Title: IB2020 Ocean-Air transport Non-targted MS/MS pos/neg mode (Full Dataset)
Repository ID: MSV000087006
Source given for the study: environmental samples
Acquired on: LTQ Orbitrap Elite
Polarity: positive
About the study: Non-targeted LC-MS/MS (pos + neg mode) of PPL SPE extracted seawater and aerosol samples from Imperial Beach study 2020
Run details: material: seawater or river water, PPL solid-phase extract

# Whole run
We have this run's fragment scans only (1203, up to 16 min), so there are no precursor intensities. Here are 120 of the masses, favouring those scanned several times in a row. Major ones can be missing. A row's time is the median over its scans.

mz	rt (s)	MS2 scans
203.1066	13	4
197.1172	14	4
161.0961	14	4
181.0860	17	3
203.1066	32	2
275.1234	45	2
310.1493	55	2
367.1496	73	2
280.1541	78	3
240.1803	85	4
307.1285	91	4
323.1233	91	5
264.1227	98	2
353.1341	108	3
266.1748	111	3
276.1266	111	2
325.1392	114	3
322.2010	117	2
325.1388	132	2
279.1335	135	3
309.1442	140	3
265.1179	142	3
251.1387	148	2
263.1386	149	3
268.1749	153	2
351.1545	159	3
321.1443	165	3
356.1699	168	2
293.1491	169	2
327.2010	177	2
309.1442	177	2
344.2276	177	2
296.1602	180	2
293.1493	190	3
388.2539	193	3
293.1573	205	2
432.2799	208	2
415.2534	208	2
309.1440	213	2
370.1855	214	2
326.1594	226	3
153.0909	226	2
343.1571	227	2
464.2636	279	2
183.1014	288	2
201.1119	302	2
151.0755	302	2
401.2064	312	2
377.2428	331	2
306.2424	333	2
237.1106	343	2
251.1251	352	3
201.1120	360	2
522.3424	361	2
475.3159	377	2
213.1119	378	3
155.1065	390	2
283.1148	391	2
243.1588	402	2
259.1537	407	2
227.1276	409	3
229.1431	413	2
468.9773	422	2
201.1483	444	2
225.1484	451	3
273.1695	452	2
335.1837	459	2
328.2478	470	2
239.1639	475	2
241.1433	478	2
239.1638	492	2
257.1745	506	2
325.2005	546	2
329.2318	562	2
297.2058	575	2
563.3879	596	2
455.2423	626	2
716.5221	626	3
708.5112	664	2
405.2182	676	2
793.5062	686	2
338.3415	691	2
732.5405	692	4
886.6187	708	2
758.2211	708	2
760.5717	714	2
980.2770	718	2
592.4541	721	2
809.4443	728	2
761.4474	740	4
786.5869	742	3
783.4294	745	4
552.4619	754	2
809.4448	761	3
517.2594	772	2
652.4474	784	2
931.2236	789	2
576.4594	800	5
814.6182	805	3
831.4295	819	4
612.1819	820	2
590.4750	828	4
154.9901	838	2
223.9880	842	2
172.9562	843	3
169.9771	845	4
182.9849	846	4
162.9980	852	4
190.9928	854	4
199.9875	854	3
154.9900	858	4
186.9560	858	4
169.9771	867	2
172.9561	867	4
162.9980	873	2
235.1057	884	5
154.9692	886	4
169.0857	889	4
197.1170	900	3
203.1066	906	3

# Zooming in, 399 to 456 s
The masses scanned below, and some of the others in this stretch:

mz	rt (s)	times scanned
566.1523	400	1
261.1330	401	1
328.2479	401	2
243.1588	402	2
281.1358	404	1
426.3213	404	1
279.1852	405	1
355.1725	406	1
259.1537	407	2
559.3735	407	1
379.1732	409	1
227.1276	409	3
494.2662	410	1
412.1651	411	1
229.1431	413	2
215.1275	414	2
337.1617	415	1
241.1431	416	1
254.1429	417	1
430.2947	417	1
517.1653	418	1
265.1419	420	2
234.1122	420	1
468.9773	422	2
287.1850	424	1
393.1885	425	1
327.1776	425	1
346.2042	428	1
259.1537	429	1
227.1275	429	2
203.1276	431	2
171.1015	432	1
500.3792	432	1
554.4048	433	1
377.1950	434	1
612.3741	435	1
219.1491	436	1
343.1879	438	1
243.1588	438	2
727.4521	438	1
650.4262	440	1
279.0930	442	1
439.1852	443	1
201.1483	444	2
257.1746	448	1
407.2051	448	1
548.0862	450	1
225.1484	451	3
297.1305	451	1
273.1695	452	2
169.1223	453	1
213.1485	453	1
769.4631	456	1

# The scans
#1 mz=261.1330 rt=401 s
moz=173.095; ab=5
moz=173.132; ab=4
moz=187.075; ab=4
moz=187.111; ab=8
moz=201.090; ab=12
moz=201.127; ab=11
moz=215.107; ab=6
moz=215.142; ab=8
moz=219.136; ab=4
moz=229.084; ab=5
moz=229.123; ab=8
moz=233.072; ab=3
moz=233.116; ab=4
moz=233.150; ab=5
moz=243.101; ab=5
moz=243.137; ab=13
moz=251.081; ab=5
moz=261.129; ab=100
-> Tentative composition C12H21O6+. Another ion of the same compound would help confirm this.

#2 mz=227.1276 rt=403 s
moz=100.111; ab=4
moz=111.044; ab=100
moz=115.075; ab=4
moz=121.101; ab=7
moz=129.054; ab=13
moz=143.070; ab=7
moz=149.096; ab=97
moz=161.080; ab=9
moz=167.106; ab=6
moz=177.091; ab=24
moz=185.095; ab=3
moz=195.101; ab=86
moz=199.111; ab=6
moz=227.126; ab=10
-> C12H19O4+; most likely C12H18O4 as [M+H]+. No structure assigned.
Annotated peaks:
- 111.044 C6H7O2+ loss of C6H12O2
- 115.075 C6H11O2+ loss of C6H8O2
- 121.101 C9H13+ loss of C3H6O4
- 129.054 C6H9O3+ loss of C6H10O
- 143.070 C7H11O3+ loss of C5H8O
- 149.096 C10H13O+ loss of C2H6O3
- 161.080 C7H13O4+ loss of C5H6
- 167.106 C10H15O2+ loss of C2H4O2
- 177.091 C11H13O2+
- 195.101 C11H15O3+ loss of CH4O
- 227.126 C12H19O4+ precursor

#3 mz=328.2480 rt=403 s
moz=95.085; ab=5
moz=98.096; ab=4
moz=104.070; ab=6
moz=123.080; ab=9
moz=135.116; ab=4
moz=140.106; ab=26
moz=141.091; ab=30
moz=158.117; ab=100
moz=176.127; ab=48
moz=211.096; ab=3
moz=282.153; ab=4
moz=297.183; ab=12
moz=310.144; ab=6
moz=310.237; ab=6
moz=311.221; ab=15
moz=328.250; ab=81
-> [M+H]+ of C18H33NO4; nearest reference CC(C)CC1NC(=O)CCCCCCCC(C)OC(=O)CC1O, or a close isomer.
Annotated peaks:
- 123.080 C8H11O+
- 135.116 C10H15+ loss of C8H19NO4
- 140.106 C8H14NO+ loss of C10H20O3
- 158.117 C8H16NO2+ loss of C10H18O2
- 176.127 C8H18NO3+ loss of C10H16O
- 328.250 C18H34NO4+ precursor

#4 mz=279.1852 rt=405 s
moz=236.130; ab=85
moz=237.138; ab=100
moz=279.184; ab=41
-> C19H23N2+; most likely C19H22N2 as [M+H]+. No structure assigned.
Annotated peaks:
- 236.130 C16H16N2+•
- 237.138 C16H17N2+ loss of C3H6
- 279.184 C19H23N2+ precursor
Ranked candidates for C19H22N2 [M+H]+:
- CCN(c1ccc(-c2cc3ccccc3[nH]2)cc1)C(C)C (in silico): 10%
- not listed: 90%

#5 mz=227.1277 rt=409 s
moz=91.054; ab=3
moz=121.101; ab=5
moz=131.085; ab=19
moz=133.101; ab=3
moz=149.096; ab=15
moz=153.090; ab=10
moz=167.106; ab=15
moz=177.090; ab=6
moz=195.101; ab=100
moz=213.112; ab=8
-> C12H19O4+; most likely C12H18O4 as [M+H]+. No structure assigned.
Annotated peaks:
- 121.101 C9H13+ loss of C3H6O4
- 131.085 C10H11+
- 149.096 C10H13O+ loss of C2H6O3
- 153.090 C9H13O2+ loss of C3H6O2
- 167.106 C10H15O2+ loss of C2H4O2
- 177.090 C11H13O2+
- 195.101 C11H15O3+ loss of CH4O
- 213.112 C11H17O4+ loss of CH2

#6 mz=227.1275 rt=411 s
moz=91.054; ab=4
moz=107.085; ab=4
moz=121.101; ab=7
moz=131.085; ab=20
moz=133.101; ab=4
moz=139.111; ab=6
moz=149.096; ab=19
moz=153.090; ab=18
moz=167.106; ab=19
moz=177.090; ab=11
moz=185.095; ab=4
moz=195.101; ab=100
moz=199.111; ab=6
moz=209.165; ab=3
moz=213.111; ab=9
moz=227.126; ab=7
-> C12H19O4+; most likely C12H18O4 as [M+H]+. No structure assigned.
Annotated peaks:
- 121.101 C9H13+ loss of C3H6O4
- 131.085 C10H11+
- 139.111 C9H15O+ loss of C3H4O3
- 149.096 C10H13O+ loss of C2H6O3
- 153.090 C9H13O2+ loss of C3H6O2
- 167.106 C10H15O2+ loss of C2H4O2
- 177.090 C11H13O2+
- 195.101 C11H15O3+ loss of CH4O
- 213.111 C11H17O4+ loss of CH2
- 227.126 C12H19O4+ precursor

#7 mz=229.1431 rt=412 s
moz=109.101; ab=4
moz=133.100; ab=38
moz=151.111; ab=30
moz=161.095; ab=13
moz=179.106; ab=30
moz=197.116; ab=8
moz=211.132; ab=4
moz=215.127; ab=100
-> C12H21O4+; most likely C12H20O4 as [M+H]+. No structure assigned.
Annotated peaks:
- 109.101 C8H13+ loss of C4H8O4
- 133.100 C10H13+
- 151.111 C10H15O+ loss of C2H6O3
- 161.095 C11H13O+
- 179.106 C11H15O2+
- 197.116 C11H17O3+ loss of CH4O
- 215.127 C11H19O4+ loss of CH2

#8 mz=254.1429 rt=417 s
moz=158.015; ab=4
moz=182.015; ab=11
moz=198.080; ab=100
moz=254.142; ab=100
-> Irgarol, CSc1nc(NC2CC2)nc(NC(C)(C)C)n1; C11H19N5S, [M+H]+. No standard was run. Likely class: Triazines.
Annotated peaks:
- 198.080 C7H12N5S+ (*Nc1nc(NC2CC2)nc(SC)n1)
- 254.142 C11H20N5S+ precursor
Ranked candidates for C11H19N5S [M+H]+:
- Irgarol, CSc1nc(NC2CC2)nc(NC(C)(C)C)n1: 94%
- not listed: 6%

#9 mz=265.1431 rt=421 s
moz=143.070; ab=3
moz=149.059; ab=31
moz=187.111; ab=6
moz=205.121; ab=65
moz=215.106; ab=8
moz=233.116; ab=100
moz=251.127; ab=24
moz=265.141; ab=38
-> Composition C15H21O4+; not identified further. Likely class: Organooxygen compounds.
Annotated peaks:
- 149.059 C9H9O2+ loss of C6H12O2
- 187.111 C13H15O+ loss of C2H6O3
- 205.121 C13H17O2+ loss of C2H4O2
- 215.106 C14H15O2+
- 233.116 C14H17O3+ loss of CH4O
- 251.127 C14H19O4+ loss of CH2
- 265.141 C15H21O4+ precursor

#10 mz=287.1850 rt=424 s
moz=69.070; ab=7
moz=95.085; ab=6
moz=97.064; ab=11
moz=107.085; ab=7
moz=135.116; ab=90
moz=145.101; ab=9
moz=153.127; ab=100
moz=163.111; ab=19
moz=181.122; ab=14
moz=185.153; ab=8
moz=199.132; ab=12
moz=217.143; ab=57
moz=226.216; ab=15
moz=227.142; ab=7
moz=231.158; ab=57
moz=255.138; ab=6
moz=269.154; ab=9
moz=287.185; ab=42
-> Composition C15H27O5+; not identified further.
Annotated peaks:
- 69.070 C5H9+
- 95.085 C7H11+ loss of C8H16O5
- 97.064 C6H9O+ loss of C9H18O4
- 107.085 C8H11+ loss of C7H16O5
- 135.116 C10H15+ loss of C5H12O5
- 145.101 C11H13+
- 153.127 C10H17O+ loss of C5H10O4
- 181.122 C11H17O2+ loss of C4H10O3
- 185.153 C11H21O2+ loss of C4H6O3
- 199.132 C11H19O3+ loss of C4H8O2
- 217.143 C11H21O4+ loss of C4H6O
- 231.158 C12H23O4+ loss of C3H4O
- 287.185 C15H27O5+ precursor

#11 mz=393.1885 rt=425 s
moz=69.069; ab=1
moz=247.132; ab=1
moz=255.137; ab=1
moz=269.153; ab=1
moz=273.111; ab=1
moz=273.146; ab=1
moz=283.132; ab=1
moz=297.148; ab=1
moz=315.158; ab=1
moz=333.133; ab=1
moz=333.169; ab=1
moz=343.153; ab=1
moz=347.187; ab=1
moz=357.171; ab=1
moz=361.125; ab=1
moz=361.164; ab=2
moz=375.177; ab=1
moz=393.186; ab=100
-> Tentative composition C19H30NaO7+. This scan alone may not settle the call.
Annotated peaks:
- 69.069 C5H9+
- 247.132 C15H19O3+
- 255.137 C17H19O2+
- 269.153 C18H21O2+
- 273.111 C16H17O4+
- 283.132 C18H19O3+
- 297.148 C19H21O3+
- 315.158 C19H23O4+
- 333.169 C19H25O5+
- 375.177 C19H28NaO6+ loss of H2O
- 393.186 C19H30NaO7+ precursor

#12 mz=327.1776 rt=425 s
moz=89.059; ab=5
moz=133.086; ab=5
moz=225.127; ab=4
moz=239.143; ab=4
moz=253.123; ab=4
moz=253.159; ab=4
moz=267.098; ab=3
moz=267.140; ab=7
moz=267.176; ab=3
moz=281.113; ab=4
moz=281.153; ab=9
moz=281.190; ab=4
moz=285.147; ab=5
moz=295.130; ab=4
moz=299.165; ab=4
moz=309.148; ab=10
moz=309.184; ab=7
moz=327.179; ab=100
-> Fragments with one fitting formula: 133.086 C6H13O3+, 89.059 C4H9O2+. Often a marker: 133.086 (polyethylene glycol unit), 89.059 (polyethylene glycol unit); isomers are possible.

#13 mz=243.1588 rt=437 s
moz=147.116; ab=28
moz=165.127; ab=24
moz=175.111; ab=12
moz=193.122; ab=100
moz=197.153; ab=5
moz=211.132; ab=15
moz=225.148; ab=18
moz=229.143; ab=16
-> C13H23O4+; most likely C13H22O4 as [M+H]+. No structure assigned.
Annotated peaks:
- 147.116 C11H15+
- 165.127 C11H17O+ loss of C2H6O3
- 175.111 C12H15O+
- 193.122 C12H17O2+
- 197.153 C12H21O2+ loss of CH2O2
- 211.132 C12H19O3+ loss of CH4O
- 225.148 C13H21O3+ loss of H2O
- 229.143 C12H21O4+ loss of CH2

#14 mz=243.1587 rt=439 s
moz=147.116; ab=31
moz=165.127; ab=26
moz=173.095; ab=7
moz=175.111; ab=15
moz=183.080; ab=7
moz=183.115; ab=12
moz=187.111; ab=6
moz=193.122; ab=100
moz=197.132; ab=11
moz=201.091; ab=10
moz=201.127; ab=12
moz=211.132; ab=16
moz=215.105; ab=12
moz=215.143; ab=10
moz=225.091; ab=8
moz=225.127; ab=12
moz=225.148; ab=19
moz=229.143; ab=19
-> C13H23O4+; most likely C13H22O4 as [M+H]+. No structure assigned.
Annotated peaks:
- 147.116 C11H15+
- 165.127 C11H17O+ loss of C2H6O3
- 173.095 C12H13O+
- 175.111 C12H15O+
- 193.122 C12H17O2+
- 211.132 C12H19O3+ loss of CH4O
- 225.148 C13H21O3+ loss of H2O
- 229.143 C12H21O4+ loss of CH2

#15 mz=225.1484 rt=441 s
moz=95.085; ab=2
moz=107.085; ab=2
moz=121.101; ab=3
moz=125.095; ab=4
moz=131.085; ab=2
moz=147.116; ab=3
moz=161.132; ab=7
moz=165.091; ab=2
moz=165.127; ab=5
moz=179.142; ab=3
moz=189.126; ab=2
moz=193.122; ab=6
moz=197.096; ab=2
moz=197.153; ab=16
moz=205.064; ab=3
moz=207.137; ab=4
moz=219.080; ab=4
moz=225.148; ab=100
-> Composition C13H21O3+; not identified further.
Annotated peaks:
- 95.085 C7H11+ loss of C6H10O3
- 107.085 C8H11+ loss of C5H10O3
- 121.101 C9H13+ loss of C4H8O3
- 125.095 C8H13O+ loss of C5H8O2
- 131.085 C10H11+
- 147.116 C11H15+ loss of C2H6O3
- 161.132 C12H17+ loss of CH2O2 + H2O
- 165.091 C10H13O2+ loss of C3H8O
- 165.127 C11H17O+ loss of C2H4O2
- 179.142 C12H19O+ loss of CH2O2
- 189.126 C13H17O+ loss of 2 H2O
- 193.122 C12H17O2+ loss of CH4O
- 197.153 C12H21O2+ loss of CO
- 207.137 C13H19O2+ loss of H2O
- 225.148 C13H21O3+ precursor

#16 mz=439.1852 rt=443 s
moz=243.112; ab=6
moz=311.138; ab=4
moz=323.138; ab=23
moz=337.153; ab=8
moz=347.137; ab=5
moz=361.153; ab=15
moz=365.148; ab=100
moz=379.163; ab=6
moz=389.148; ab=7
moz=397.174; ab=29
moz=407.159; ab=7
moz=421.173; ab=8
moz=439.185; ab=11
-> C24H27N2O6+; most likely C24H26N2O6 as [M+H]+. No structure assigned.
Annotated peaks:
- 243.112 C14H15N2O2+ loss of C10H12O4
- 323.138 C19H19N2O3+ loss of C5H8O3
- 337.153 C20H21N2O3+ loss of C4H6O3
- 347.137 C21H19N2O3+ loss of C3H8O3
- 361.153 C22H21N2O3+ loss of C2H6O3
- 365.148 C21H21N2O4+ loss of C3H6O2
- 379.163 C22H23N2O4+ loss of C2H4O2
- 389.148 C23H21N2O4+
- 397.174 C22H25N2O5+ loss of C2H2O
- 407.159 C23H23N2O5+ loss of CH4O
- 421.173 C24H25N2O5+ loss of H2O
- 439.185 C24H27N2O6+ precursor

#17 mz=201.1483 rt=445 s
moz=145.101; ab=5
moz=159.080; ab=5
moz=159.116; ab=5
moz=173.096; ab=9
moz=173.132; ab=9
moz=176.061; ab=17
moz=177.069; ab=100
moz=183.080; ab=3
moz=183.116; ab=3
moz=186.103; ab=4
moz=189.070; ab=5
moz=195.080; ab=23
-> Unassigned.

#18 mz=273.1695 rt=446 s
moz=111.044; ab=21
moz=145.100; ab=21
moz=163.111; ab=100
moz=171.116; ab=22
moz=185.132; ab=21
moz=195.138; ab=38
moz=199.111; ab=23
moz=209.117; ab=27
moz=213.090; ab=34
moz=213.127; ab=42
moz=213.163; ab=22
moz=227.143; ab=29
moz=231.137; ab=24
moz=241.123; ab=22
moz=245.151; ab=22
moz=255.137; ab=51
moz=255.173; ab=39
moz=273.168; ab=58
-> Tentative composition C14H25O5+. Another ion of the same compound would help confirm this.

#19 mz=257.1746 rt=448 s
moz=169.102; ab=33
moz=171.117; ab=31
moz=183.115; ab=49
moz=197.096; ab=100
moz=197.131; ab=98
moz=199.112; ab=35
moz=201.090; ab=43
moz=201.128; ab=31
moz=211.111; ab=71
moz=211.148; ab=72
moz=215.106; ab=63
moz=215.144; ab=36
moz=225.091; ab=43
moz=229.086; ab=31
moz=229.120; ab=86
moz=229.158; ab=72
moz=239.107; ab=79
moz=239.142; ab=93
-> Tentative composition C14H25O4+. This spectrum alone may not be enough to confirm it.

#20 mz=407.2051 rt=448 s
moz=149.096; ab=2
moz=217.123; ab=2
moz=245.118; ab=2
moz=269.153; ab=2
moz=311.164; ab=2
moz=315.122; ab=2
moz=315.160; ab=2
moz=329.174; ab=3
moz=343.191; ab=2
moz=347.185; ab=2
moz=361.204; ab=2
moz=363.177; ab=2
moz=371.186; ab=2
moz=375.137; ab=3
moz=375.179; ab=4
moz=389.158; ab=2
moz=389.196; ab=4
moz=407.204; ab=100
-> Composition C22H31O7+; not identified further. This scan alone may not settle the call.

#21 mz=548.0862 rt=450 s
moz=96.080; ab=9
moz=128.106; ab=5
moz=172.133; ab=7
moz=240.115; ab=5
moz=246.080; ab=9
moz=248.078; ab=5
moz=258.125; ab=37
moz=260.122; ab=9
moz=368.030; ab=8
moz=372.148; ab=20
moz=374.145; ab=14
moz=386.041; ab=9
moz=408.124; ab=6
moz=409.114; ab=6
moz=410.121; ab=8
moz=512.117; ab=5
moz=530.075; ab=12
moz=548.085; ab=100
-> Losses from the precursor: H2O to 530.075. Fragments with one fitting formula: 172.133 C9H18NO2+, 128.106 C7H14NO+, 96.080 C6H10N+.

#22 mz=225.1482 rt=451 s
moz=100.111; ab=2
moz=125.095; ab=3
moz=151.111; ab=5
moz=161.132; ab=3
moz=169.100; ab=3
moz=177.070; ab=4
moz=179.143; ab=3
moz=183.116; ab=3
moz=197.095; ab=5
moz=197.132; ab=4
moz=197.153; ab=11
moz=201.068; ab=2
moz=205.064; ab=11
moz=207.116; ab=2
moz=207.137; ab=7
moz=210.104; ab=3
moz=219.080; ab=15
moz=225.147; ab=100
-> C13H21O3+; most likely C13H20O3 as [M+H]+. No structure assigned.

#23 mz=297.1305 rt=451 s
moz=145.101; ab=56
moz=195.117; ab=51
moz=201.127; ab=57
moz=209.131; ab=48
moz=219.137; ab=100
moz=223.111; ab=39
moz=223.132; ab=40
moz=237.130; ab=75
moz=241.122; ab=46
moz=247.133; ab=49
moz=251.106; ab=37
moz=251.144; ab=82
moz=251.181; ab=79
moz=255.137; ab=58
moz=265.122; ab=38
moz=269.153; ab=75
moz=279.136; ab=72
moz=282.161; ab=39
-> Fragments with one fitting formula: 145.101 C11H13+.

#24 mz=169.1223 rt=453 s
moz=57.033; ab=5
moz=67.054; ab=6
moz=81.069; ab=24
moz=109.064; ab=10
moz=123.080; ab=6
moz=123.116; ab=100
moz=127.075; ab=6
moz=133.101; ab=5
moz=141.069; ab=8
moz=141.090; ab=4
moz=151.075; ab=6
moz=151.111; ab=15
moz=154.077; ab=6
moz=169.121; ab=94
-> Composition C10H17O2+; not identified further.
Annotated peaks:
- 57.033 C3H5O+ loss of C7H12O
- 67.054 C5H7+ loss of C5H10O2
- 81.069 C6H9+ loss of C4H8O2
- 109.064 C7H9O+ loss of C3H8O
- 123.080 C8H11O+ loss of C2H6O
- 123.116 C9H15+ loss of CH2O2
- 127.075 C7H11O2+ loss of C3H6
- 133.101 C10H13+ loss of 2 H2O
- 141.090 C8H13O2+ loss of C2H4
- 151.111 C10H15O+ loss of H2O
- 169.121 C10H17O2+ precursor

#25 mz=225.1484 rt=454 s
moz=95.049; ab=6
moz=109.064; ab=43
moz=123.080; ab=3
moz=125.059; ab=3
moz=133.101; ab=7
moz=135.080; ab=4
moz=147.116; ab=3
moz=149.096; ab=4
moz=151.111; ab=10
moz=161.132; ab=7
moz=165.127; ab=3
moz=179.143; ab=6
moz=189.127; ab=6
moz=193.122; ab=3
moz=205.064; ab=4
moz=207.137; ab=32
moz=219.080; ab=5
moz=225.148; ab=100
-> Composition C13H21O3+; not identified further.
Annotated peaks:
- 95.049 C6H7O+ loss of C7H14O2
- 109.064 C7H9O+ loss of C6H12O2
- 123.080 C8H11O+ loss of C5H10O2
- 125.059 C7H9O2+ loss of C6H12O
- 133.101 C10H13+ loss of C3H8O3
- 135.080 C9H11O+ loss of C4H10O2
- 147.116 C11H15+ loss of C2H6O3
- 149.096 C10H13O+ loss of C3H8O2
- 151.111 C10H15O+ loss of C3H6O2
- 161.132 C12H17+ loss of CH2O2 + H2O
- 165.127 C11H17O+ loss of C2H4O2
- 179.143 C12H19O+ loss of CH2O2
- 189.127 C13H17O+ loss of 2 H2O
- 193.122 C12H17O2+ loss of CH4O
- 207.137 C13H19O2+ loss of H2O
- 225.148 C13H21O3+ precursor

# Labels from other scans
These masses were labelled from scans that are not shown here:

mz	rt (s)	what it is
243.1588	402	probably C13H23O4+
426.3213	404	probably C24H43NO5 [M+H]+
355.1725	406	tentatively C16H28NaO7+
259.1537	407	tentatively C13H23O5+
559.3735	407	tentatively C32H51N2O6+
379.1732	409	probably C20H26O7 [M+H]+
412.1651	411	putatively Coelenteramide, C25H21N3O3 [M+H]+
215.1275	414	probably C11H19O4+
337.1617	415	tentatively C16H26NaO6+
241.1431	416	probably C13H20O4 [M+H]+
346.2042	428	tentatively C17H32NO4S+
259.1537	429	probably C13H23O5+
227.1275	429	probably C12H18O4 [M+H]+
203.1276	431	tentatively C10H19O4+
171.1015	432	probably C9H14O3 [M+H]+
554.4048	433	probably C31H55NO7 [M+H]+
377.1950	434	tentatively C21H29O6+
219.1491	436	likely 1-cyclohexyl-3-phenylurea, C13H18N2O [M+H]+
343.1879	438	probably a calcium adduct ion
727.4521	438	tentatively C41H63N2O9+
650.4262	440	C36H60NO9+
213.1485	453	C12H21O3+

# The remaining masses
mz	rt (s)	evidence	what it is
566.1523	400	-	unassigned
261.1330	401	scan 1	tentatively C12H21O6+
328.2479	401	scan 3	tentatively CC(C)CC1NC(=O)CCCCCCCC(C)OC(=O)CC1O or an isomer, C18H33NO4 [M+H]+
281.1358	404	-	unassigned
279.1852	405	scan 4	probably C19H22N2 [M+H]+
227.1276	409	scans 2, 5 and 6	probably C12H18O4 [M+H]+
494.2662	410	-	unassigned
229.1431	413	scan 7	probably C12H20O4 [M+H]+
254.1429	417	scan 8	Irgarol, C11H19N5S [M+H]+
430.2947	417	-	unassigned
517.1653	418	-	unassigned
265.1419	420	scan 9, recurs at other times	C15H21O4+ (perhaps background, or a peak's tail)
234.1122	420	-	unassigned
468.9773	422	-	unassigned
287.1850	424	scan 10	C15H27O5+
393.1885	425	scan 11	tentatively C19H30NaO7+
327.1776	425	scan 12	unassigned
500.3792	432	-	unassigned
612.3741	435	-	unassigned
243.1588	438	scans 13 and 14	probably C13H22O4 [M+H]+
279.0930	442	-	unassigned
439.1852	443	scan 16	probably C24H26N2O6 [M+H]+
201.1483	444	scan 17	unassigned
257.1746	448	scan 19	tentatively C14H25O4+
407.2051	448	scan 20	probably C22H31O7+
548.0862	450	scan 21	unassigned
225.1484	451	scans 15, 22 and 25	probably C13H20O3 [M+H]+
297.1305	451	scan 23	unassigned
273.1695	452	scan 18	tentatively C14H25O5+
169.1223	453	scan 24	C10H17O2+
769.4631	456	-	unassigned